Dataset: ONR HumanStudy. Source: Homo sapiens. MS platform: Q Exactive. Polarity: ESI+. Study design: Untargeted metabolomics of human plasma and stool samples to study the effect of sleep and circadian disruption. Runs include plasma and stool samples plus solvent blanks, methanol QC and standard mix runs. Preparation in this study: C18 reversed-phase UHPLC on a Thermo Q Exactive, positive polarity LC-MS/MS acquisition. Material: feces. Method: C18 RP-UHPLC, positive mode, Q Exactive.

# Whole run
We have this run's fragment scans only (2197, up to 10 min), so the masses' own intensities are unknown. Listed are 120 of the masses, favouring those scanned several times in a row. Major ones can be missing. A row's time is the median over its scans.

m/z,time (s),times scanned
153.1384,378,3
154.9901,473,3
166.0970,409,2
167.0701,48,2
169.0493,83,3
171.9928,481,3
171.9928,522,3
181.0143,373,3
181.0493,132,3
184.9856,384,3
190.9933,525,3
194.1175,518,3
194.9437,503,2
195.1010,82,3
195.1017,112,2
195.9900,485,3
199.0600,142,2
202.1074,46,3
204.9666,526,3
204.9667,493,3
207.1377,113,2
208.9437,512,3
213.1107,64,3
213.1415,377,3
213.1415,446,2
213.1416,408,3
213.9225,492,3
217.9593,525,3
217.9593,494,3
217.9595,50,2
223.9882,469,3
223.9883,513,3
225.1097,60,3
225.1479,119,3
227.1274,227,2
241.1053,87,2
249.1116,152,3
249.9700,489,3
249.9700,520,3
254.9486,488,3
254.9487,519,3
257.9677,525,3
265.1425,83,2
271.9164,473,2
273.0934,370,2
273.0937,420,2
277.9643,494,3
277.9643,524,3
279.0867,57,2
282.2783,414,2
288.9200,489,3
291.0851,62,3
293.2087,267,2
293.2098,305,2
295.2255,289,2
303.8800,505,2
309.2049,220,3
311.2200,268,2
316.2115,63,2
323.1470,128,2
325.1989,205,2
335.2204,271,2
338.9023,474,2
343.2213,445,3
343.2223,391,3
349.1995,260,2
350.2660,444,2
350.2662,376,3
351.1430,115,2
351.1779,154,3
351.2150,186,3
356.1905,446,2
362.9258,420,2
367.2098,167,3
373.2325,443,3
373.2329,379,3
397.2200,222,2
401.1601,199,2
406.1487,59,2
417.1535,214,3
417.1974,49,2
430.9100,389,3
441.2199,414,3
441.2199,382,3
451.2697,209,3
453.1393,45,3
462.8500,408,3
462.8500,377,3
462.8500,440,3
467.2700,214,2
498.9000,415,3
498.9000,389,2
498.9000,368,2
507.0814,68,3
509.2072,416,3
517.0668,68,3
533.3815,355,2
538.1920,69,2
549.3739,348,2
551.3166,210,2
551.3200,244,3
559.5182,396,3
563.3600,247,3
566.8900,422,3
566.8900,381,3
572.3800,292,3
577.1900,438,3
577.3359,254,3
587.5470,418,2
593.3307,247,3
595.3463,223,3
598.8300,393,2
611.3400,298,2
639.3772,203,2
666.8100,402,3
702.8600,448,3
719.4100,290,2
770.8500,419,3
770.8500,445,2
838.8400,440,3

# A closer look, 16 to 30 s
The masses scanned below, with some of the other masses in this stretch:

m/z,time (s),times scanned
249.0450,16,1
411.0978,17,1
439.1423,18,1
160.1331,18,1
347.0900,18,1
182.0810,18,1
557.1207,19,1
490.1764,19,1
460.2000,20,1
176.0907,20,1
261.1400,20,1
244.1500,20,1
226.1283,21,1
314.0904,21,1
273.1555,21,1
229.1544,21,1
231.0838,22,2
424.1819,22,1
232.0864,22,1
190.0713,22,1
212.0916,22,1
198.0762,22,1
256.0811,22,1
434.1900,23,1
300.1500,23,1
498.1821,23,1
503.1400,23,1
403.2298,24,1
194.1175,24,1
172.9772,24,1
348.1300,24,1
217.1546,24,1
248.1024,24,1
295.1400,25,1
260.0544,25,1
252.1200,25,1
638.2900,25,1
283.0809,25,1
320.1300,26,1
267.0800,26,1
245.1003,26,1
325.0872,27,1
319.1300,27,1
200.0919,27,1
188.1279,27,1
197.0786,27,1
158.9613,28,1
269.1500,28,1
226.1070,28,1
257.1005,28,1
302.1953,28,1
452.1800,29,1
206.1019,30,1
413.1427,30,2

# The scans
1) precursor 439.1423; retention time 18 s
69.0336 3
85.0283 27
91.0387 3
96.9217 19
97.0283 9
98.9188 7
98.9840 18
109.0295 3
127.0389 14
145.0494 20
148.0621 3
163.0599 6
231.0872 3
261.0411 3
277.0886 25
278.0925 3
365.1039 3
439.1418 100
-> C15H28NaO13+; most likely C15H28O13 as [M+Na]+. No structure assigned. (p = 0.91).
Peak assignments:
69.0336 C4H5O+
85.0283 C4H5O2+
91.0387 C3H7O3+
97.0283 C5H5O2+
109.0295 C6H5O2+
127.0389 C6H7O3+
145.0494 C6H9O4+
163.0599 C6H11O5+
231.0872 C10H15O6+
277.0886 C9H18NaO8+ (loss of C6H10O5)
365.1039 C12H22NaO11+ (loss of C3H6O2)
439.1418 C15H28NaO13+ precursor

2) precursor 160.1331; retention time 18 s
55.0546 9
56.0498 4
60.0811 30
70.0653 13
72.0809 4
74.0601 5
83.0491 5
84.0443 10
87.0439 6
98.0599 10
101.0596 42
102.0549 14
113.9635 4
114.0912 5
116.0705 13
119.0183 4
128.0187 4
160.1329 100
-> Ion formula C8H18NO2+; adduct and structure open. (p = 0.99).
Peak assignments:
55.0546 C4H7+ (loss of C4H11NO2)
56.0498 C3H6N+ (loss of C5H12O2)
60.0811 C3H10N+ (loss of C5H8O2)
70.0653 C4H8N+ (loss of C4H10O2)
72.0809 C4H10N+ (loss of C4H8O2)
74.0601 C3H8NO+ (loss of C5H10O)
83.0491 C5H7O+
84.0443 C4H6NO+
87.0439 C4H7O2+ (loss of C4H11N)
98.0599 C5H8NO+
101.0596 C5H9O2+ (loss of C3H9N)
102.0549 C4H8NO2+ (loss of C4H10)
114.0912 C6H12NO+ (loss of C2H6O)
116.0705 C5H10NO2+ (loss of C3H8)
160.1329 C8H18NO2+ precursor

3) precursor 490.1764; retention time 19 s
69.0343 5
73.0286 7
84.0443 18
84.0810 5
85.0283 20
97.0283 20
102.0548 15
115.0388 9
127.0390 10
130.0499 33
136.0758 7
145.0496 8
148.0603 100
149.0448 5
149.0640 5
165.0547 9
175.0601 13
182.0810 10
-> By mass alone: 130.0499 C5H8NO3+, 115.0388 C5H7O3+, 102.0548 C4H8NO2+, 85.0283 C4H5O2+, 84.0810 C5H10N+, 84.0443 C4H6NO+, 73.0286 C3H5O2+. Often a marker: 84.0443 (glutamate or glutamine fragment); isomers are possible. Ranked ion formulas (unconfirmed): C21H34NO8P2+, score 0.15.

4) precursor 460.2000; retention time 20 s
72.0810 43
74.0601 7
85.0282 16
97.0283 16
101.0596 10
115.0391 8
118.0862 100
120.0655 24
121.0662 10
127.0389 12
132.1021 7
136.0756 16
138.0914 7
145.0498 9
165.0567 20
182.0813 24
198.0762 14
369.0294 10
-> By mass alone: 120.0655 C4H10NO3+, 118.0862 C5H12NO2+, 115.0391 C5H7O3+, 85.0282 C4H5O2+, 74.0601 C3H8NO+, 72.0810 C4H10N+. Ranked ion formulas (unconfirmed): C17H34NO13+, score 0.21.

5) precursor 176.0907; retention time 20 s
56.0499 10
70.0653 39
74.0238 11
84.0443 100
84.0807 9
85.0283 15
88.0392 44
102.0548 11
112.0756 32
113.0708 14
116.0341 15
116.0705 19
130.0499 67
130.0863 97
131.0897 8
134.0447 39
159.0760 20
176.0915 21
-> C7H14NO4+; most likely C7H13NO4 as [M+H]+. No structure assigned. (p = 0.97). Class: Carboxylic acids and derivatives.
Peak assignments:
56.0499 C3H6N+ (loss of C4H8O4)
70.0653 C4H8N+ (loss of C3H6O4)
74.0238 C2H4NO2+ (loss of C5H10O2)
84.0443 C4H6NO+ (loss of C3H8O3)
84.0807 C5H10N+ (loss of C2H4O4)
85.0283 C4H5O2+ (loss of C3H9NO2)
88.0392 C3H6NO2+ (loss of C4H8O2)
102.0548 C4H8NO2+ (loss of C3H6O2)
112.0756 C6H10NO+ (loss of CH2O2 + H2O)
116.0341 C4H6NO3+ (loss of C3H8O)
116.0705 C5H10NO2+ (loss of C2H4O2)
130.0499 C5H8NO3+ (loss of C2H6O)
130.0863 C6H12NO2+ (loss of CH2O2)
134.0447 C4H8NO4+ (loss of C3H6)
176.0915 C7H14NO4+ precursor
Ranked candidates for C7H13NO4 [M+H]+:
Poly(gamma-ethyl L-glutamate), CCOC(=O)CCC(N)C(=O)O, p=0.16
something else, p=0.84

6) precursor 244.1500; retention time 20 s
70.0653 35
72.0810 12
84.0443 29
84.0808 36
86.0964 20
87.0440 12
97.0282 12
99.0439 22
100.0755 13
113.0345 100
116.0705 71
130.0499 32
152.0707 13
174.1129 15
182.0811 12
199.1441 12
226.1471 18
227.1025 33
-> By mass alone: 86.0964 C5H12N+, 72.0810 C4H10N+, 70.0653 C4H8N+. Often a marker: 86.0964 (leucine or isoleucine immonium), 70.0653 (proline immonium); isomers are possible.

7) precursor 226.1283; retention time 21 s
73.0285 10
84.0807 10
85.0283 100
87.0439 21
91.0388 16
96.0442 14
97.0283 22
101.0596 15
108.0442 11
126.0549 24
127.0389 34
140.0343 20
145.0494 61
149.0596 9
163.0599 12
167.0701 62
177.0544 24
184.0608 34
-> Ion formula C8H20NO6+; adduct and structure open. (p = 0.93).
Peak assignments:
73.0285 C3H5O2+
85.0283 C4H5O2+
87.0439 C4H7O2+
91.0388 C3H7O3+ (loss of C5H13NO3)
97.0283 C5H5O2+
101.0596 C5H9O2+
127.0389 C6H7O3+
145.0494 C6H9O4+
163.0599 C6H11O5+

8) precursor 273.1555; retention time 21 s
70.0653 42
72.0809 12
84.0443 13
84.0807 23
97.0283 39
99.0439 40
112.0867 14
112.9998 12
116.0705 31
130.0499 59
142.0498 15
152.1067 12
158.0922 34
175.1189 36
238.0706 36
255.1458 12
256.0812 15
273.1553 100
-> C11H21N4O4+; most likely C11H20N4O4 as [M+H]+. No structure assigned. (p = 0.96). Class: Carboxylic acids and derivatives.
Peak assignments:
70.0653 C4H8N+
72.0809 C4H10N+
84.0443 C4H6NO+ (loss of C7H15N3O3)
84.0807 C5H10N+ (loss of C6H11N3O4)
97.0283 C5H5O2+ (loss of C6H16N4O2)
99.0439 C5H7O2+ (loss of C6H14N4O2)
112.0867 C5H10N3+ (loss of C6H11NO4)
116.0705 C5H10NO2+ (loss of C6H11N3O2)
130.0499 C5H8NO3+ (loss of C6H13N3O)
142.0498 C6H8NO3+ (loss of C5H13N3O)
152.1067 C9H14NO+ (loss of C2H7N3O3)
158.0922 C6H12N3O2+ (loss of C5H9NO2)
175.1189 C6H15N4O2+ (loss of C5H6O2)
255.1458 C11H19N4O3+ (loss of H2O)
273.1553 C11H21N4O4+ precursor

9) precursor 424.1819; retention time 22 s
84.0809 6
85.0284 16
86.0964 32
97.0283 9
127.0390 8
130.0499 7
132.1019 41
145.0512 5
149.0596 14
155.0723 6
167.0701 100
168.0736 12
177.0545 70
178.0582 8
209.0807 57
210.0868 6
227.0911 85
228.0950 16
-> Ion formula C17H30NO11+; adduct and structure open. (p = 1.00).
Peak assignments:
85.0284 C4H5O2+
97.0283 C5H5O2+
127.0390 C6H7O3+
149.0596 C9H9O2+
167.0701 C9H11O3+
177.0545 C10H9O3+
209.0807 C11H13O4+
227.0911 C11H15O5+ (loss of C6H15NO6)

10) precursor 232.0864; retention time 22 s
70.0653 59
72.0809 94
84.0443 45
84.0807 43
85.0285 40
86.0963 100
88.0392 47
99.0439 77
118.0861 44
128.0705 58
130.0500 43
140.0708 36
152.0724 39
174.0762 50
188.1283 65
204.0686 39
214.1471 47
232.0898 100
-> By mass alone: 118.0861 C5H12NO2+, 88.0392 C3H6NO2+, 86.0963 C5H12N+, 85.0285 C4H5O2+, 84.0807 C5H10N+, 84.0443 C4H6NO+, 72.0809 C4H10N+, 70.0653 C4H8N+. Often a marker: 86.0963 (leucine or isoleucine immonium), 84.0807 (lysine or pipecolate immonium), 84.0443 (glutamate or glutamine fragment); isomers are possible.

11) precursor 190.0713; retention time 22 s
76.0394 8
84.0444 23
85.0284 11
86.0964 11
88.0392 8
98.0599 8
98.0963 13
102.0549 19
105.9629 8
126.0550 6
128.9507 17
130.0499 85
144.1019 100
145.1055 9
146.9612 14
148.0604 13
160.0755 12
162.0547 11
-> Ion formula C7H12NO5+; adduct and structure open. (p = 1.00). Class: Carboxylic acids and derivatives.
Peak assignments:
76.0394 C2H6NO2+ (loss of C5H6O3)
84.0444 C4H6NO+ (loss of C3H6O4)
85.0284 C4H5O2+ (loss of C3H7NO3)
88.0392 C3H6NO2+ (loss of C4H6O3)
98.0599 C5H8NO+ (loss of C2H4O4)
102.0549 C4H8NO2+ (loss of C3H4O3)
126.0550 C6H8NO2+ (loss of CH2O2 + H2O)
130.0499 C5H8NO3+ (loss of C2H4O2)
148.0604 C5H10NO4+ (loss of C2H2O)

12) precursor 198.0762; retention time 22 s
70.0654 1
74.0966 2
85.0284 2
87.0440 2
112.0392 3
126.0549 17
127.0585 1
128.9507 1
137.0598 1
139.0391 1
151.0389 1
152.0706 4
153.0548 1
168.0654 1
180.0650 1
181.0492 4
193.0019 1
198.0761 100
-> Ion formula C9H12NO4+; adduct and structure open. (p = 1.00).
Peak assignments:
70.0654 C4H8N+ (loss of C5H4O4)
85.0284 C4H5O2+ (loss of C5H7NO2)
87.0440 C4H7O2+ (loss of C5H5NO2)
112.0392 C5H6NO2+ (loss of C4H6O2)
126.0549 C6H8NO2+ (loss of C3H4O2)
137.0598 C8H9O2+ (loss of CH3NO2)
139.0391 C7H7O3+ (loss of C2H5NO)
151.0389 C8H7O3+ (loss of CH5NO)
152.0706 C8H10NO2+ (loss of CH2O2)
153.0548 C8H9O3+ (loss of CH3NO)
168.0654 C8H10NO3+ (loss of CH2O)
180.0650 C9H10NO3+ (loss of H2O)
181.0492 C9H9O4+ (loss of NH3)
198.0761 C9H12NO4+ precursor

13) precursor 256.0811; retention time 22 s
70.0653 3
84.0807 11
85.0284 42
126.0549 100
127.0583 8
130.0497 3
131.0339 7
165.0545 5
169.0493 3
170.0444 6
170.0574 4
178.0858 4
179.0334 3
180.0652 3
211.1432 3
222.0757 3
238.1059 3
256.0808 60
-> Ion formula C11H14NO6+; adduct and structure open. (p = 0.99). Class: Carboxylic acids and derivatives.
Peak assignments:
84.0807 C5H10N+ (loss of C6H4O6)
85.0284 C4H5O2+ (loss of C7H9NO4)
126.0549 C6H8NO2+ (loss of C5H6O4)
131.0339 C5H7O4+ (loss of C6H7NO2)
165.0545 C9H9O3+ (loss of C2H5NO3)
170.0444 C7H8NO4+ (loss of C4H6O2)
256.0808 C11H14NO6+ precursor

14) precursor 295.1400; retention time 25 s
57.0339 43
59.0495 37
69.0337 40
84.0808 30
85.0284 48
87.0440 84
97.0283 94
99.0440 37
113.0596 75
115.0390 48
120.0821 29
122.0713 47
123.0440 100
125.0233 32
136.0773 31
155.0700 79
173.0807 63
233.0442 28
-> By mass alone: 115.0390 C5H7O3+, 87.0440 C4H7O2+, 85.0284 C4H5O2+, 84.0808 C5H10N+, 59.0495 C3H7O+, 57.0339 C3H5O+. Often a marker: 84.0808 (lysine or pipecolate immonium); isomers are possible. Ranked ion formulas (unconfirmed): C13H19N4O4+, score 0.09.

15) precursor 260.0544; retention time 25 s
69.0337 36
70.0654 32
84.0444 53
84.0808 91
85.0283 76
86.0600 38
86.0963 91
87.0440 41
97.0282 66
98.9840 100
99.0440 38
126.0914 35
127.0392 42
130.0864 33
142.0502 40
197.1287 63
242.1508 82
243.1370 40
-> By mass alone: 142.0502 C6H8NO3+, 87.0440 C4H7O2+, 86.0600 C4H8NO+, 85.0283 C4H5O2+, 84.0444 C4H6NO+, 70.0654 C4H8N+. Often a marker: 84.0444 (glutamate or glutamine fragment), 70.0654 (proline immonium); isomers are possible.

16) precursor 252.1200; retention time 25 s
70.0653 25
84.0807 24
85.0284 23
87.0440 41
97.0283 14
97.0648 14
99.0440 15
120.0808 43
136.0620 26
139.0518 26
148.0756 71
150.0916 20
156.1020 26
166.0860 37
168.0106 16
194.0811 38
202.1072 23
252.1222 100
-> By mass alone: 87.0440 C4H7O2+, 85.0284 C4H5O2+, 84.0807 C5H10N+, 70.0653 C4H8N+. Often a marker: 84.0807 (lysine or pipecolate immonium), 70.0653 (proline immonium); isomers are possible.

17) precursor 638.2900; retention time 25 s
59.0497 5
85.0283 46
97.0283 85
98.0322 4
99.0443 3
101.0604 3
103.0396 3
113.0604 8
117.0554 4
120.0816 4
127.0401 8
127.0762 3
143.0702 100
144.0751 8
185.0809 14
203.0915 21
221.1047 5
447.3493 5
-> C24H48NO18+; most likely C24H44O18 as [M+NH4]+. No structure assigned. (p = 0.89). Class: Organooxygen compounds.
Peak assignments:
59.0497 C3H7O+
85.0283 C4H5O2+
97.0283 C5H5O2+
113.0604 C6H9O2+
127.0401 C6H7O3+
143.0702 C7H11O3+
185.0809 C9H13O4+
203.0915 C9H15O5+

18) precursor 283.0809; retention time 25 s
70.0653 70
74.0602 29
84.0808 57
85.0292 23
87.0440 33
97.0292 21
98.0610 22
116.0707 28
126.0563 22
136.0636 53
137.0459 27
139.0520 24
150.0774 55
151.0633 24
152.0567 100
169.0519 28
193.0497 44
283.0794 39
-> By mass alone: 116.0707 C5H10NO2+, 98.0610 C5H8NO+, 97.0292 C5H5O2+, 87.0440 C4H7O2+, 85.0292 C4H5O2+, 74.0602 C3H8NO+, 70.0653 C4H8N+. Often a marker: 70.0653 (proline immonium); isomers are possible.

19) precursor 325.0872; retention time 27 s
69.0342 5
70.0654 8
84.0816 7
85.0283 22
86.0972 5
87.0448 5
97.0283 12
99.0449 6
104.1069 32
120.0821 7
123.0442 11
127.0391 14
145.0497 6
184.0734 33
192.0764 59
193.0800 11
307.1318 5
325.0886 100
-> By mass alone: 104.1069 C5H14NO+, 99.0449 C5H7O2+, 87.0448 C4H7O2+, 86.0972 C5H12N+, 85.0283 C4H5O2+, 84.0816 C5H10N+, 70.0654 C4H8N+, 69.0342 C4H5O+. Often a marker: 104.1069 (choline); isomers are possible.

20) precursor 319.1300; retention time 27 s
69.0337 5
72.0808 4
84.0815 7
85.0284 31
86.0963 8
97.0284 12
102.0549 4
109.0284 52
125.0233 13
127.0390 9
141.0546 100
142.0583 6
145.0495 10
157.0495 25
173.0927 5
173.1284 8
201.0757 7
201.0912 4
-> By mass alone: 86.0963 C5H12N+, 85.0284 C4H5O2+, 84.0815 C5H10N+. Ranked ion formulas (unconfirmed): C16H19N2O5+, score 0.39.

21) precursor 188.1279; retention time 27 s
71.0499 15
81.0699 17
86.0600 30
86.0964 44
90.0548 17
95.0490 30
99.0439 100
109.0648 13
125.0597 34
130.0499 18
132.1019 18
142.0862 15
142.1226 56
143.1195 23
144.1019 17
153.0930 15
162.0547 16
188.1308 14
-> C9H18NO3+; most likely C9H17NO3 as [M+H]+. No structure assigned. (p = 0.79).
Peak assignments:
71.0499 C4H7O+ (loss of C5H11NO2)
81.0699 C6H9+ (loss of C3H9NO3)
86.0600 C4H8NO+ (loss of C5H10O2)
86.0964 C5H12N+ (loss of C4H6O3)
90.0548 C3H8NO2+ (loss of C6H10O)
95.0490 C6H7O+
99.0439 C5H7O2+ (loss of C4H11NO)
109.0648 C7H9O+
125.0597 C7H9O2+
130.0499 C5H8NO3+ (loss of C4H10)
132.1019 C6H14NO2+ (loss of C3H4O)
142.0862 C7H12NO2+ (loss of C2H6O)
142.1226 C8H16NO+ (loss of CH2O2)
144.1019 C7H14NO2+ (loss of C2H4O)

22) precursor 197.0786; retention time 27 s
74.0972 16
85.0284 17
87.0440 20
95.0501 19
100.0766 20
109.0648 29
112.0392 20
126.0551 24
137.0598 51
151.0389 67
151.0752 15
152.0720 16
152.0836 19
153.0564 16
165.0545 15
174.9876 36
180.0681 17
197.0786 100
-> By mass alone: 87.0440 C4H7O2+, 85.0284 C4H5O2+.

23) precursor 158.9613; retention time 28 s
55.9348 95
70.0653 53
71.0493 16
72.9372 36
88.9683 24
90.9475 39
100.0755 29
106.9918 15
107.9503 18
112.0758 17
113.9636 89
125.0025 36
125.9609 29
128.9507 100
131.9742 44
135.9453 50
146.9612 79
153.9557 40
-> Likely inorganic or metal-containing ion. (p = 0.80)

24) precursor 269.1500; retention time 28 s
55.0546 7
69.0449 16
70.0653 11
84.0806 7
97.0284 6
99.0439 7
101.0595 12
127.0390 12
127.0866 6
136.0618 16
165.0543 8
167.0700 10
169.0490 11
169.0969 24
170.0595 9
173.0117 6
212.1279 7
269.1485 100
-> By mass alone: 84.0806 C5H10N+, 70.0653 C4H8N+, 69.0449 C3H5N2+, 55.0546 C4H7+. Often a marker: 84.0806 (lysine or pipecolate immonium), 70.0653 (proline immonium); isomers are possible. Ranked ion formulas (unconfirmed): C13H21N2O4+, score 0.42.

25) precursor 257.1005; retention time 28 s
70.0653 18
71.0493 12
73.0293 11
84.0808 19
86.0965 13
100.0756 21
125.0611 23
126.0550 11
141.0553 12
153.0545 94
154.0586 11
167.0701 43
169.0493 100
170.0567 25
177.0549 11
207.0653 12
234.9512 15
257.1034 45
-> By mass alone: 86.0965 C5H12N+, 84.0808 C5H10N+, 73.0293 C3H5O2+, 70.0653 C4H8N+. Often a marker: 84.0808 (lysine or pipecolate immonium), 70.0653 (proline immonium); isomers are possible.

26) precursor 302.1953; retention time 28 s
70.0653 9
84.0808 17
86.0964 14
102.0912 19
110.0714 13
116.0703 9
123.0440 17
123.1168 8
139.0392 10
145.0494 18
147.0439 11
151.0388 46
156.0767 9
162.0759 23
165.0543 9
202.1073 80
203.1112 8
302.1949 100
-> Tentative composition C15H28NO5+. (p = 0.56).
Peak assignments:
70.0653 C4H8N+
84.0808 C5H10N+
86.0964 C5H12N+
102.0912 C5H12NO+
116.0703 C5H10NO2+ (loss of C10H18O3)
123.0440 C7H7O2+
123.1168 C9H15+ (loss of C6H13NO5)
139.0392 C7H7O3+
145.0494 C6H9O4+ (loss of C9H19NO)
147.0439 C9H7O2+
151.0388 C8H7O3+
162.0759 C6H12NO4+ (loss of C9H16O)
165.0543 C9H9O3+
202.1073 C9H16NO4+ (loss of C6H12O)
302.1949 C15H28NO5+ precursor
Ranked candidates for C15H27NO5 [M+H]+:
CC1(C)CC(O)CC(C)(C)N1CCOC(=O)CCC(=O)O, p=0.22
CC1(C)CC(O)CC(C)(C)N1CCOC(=O)CCOC=O, p=0.08
something else, p=0.70

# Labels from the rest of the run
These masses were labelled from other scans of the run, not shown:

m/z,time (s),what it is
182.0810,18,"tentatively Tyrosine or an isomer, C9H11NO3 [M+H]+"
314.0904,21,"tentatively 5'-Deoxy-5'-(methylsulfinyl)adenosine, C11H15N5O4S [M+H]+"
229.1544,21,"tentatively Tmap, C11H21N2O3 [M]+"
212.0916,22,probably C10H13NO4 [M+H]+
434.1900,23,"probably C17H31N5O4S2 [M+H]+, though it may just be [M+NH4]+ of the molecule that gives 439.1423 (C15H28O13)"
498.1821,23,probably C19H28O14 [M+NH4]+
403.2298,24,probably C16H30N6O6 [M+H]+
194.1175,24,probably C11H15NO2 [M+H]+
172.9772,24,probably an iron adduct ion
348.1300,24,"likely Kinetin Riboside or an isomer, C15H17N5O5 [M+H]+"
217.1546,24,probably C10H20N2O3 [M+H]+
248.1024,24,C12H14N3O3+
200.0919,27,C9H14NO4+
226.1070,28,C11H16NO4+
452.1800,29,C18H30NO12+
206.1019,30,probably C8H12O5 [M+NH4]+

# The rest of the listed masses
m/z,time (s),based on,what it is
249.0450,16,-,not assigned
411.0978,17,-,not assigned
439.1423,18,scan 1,probably C15H28O13 [M+Na]+
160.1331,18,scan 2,C8H18NO2+
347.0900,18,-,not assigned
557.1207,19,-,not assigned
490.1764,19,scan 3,not assigned
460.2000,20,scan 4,not assigned
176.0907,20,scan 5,probably C7H13NO4 [M+H]+
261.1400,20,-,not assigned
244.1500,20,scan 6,not assigned
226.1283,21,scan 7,C8H20NO6+
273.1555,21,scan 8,probably C11H20N4O4 [M+H]+
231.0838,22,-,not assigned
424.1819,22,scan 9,C17H30NO11+
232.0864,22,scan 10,not assigned
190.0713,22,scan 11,C7H12NO5+
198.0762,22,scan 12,C9H12NO4+
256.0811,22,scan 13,C11H14NO6+
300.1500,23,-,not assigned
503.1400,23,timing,probably [M+Na]+ of the molecule that gives 498.1821 (C19H28O14)
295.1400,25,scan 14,not assigned
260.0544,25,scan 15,not assigned
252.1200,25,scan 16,not assigned
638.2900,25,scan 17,probably C24H44O18 [M+NH4]+
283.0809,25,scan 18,not assigned
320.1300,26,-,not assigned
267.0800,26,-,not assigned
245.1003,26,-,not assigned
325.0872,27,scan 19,not assigned
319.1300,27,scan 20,not assigned
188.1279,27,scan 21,probably C9H17NO3 [M+H]+
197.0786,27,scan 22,not assigned
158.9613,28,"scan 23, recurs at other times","probably an inorganic or metal-containing ion (perhaps background, or a peak's tail)"
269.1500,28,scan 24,not assigned
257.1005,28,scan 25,not assigned
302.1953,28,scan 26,tentatively C15H28NO5+
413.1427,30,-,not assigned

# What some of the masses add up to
- At 23 s, 2 masses probably come from one molecule, C19H28O14: 498.1821 [M+NH4]+ and 503.1400 [M+Na]+.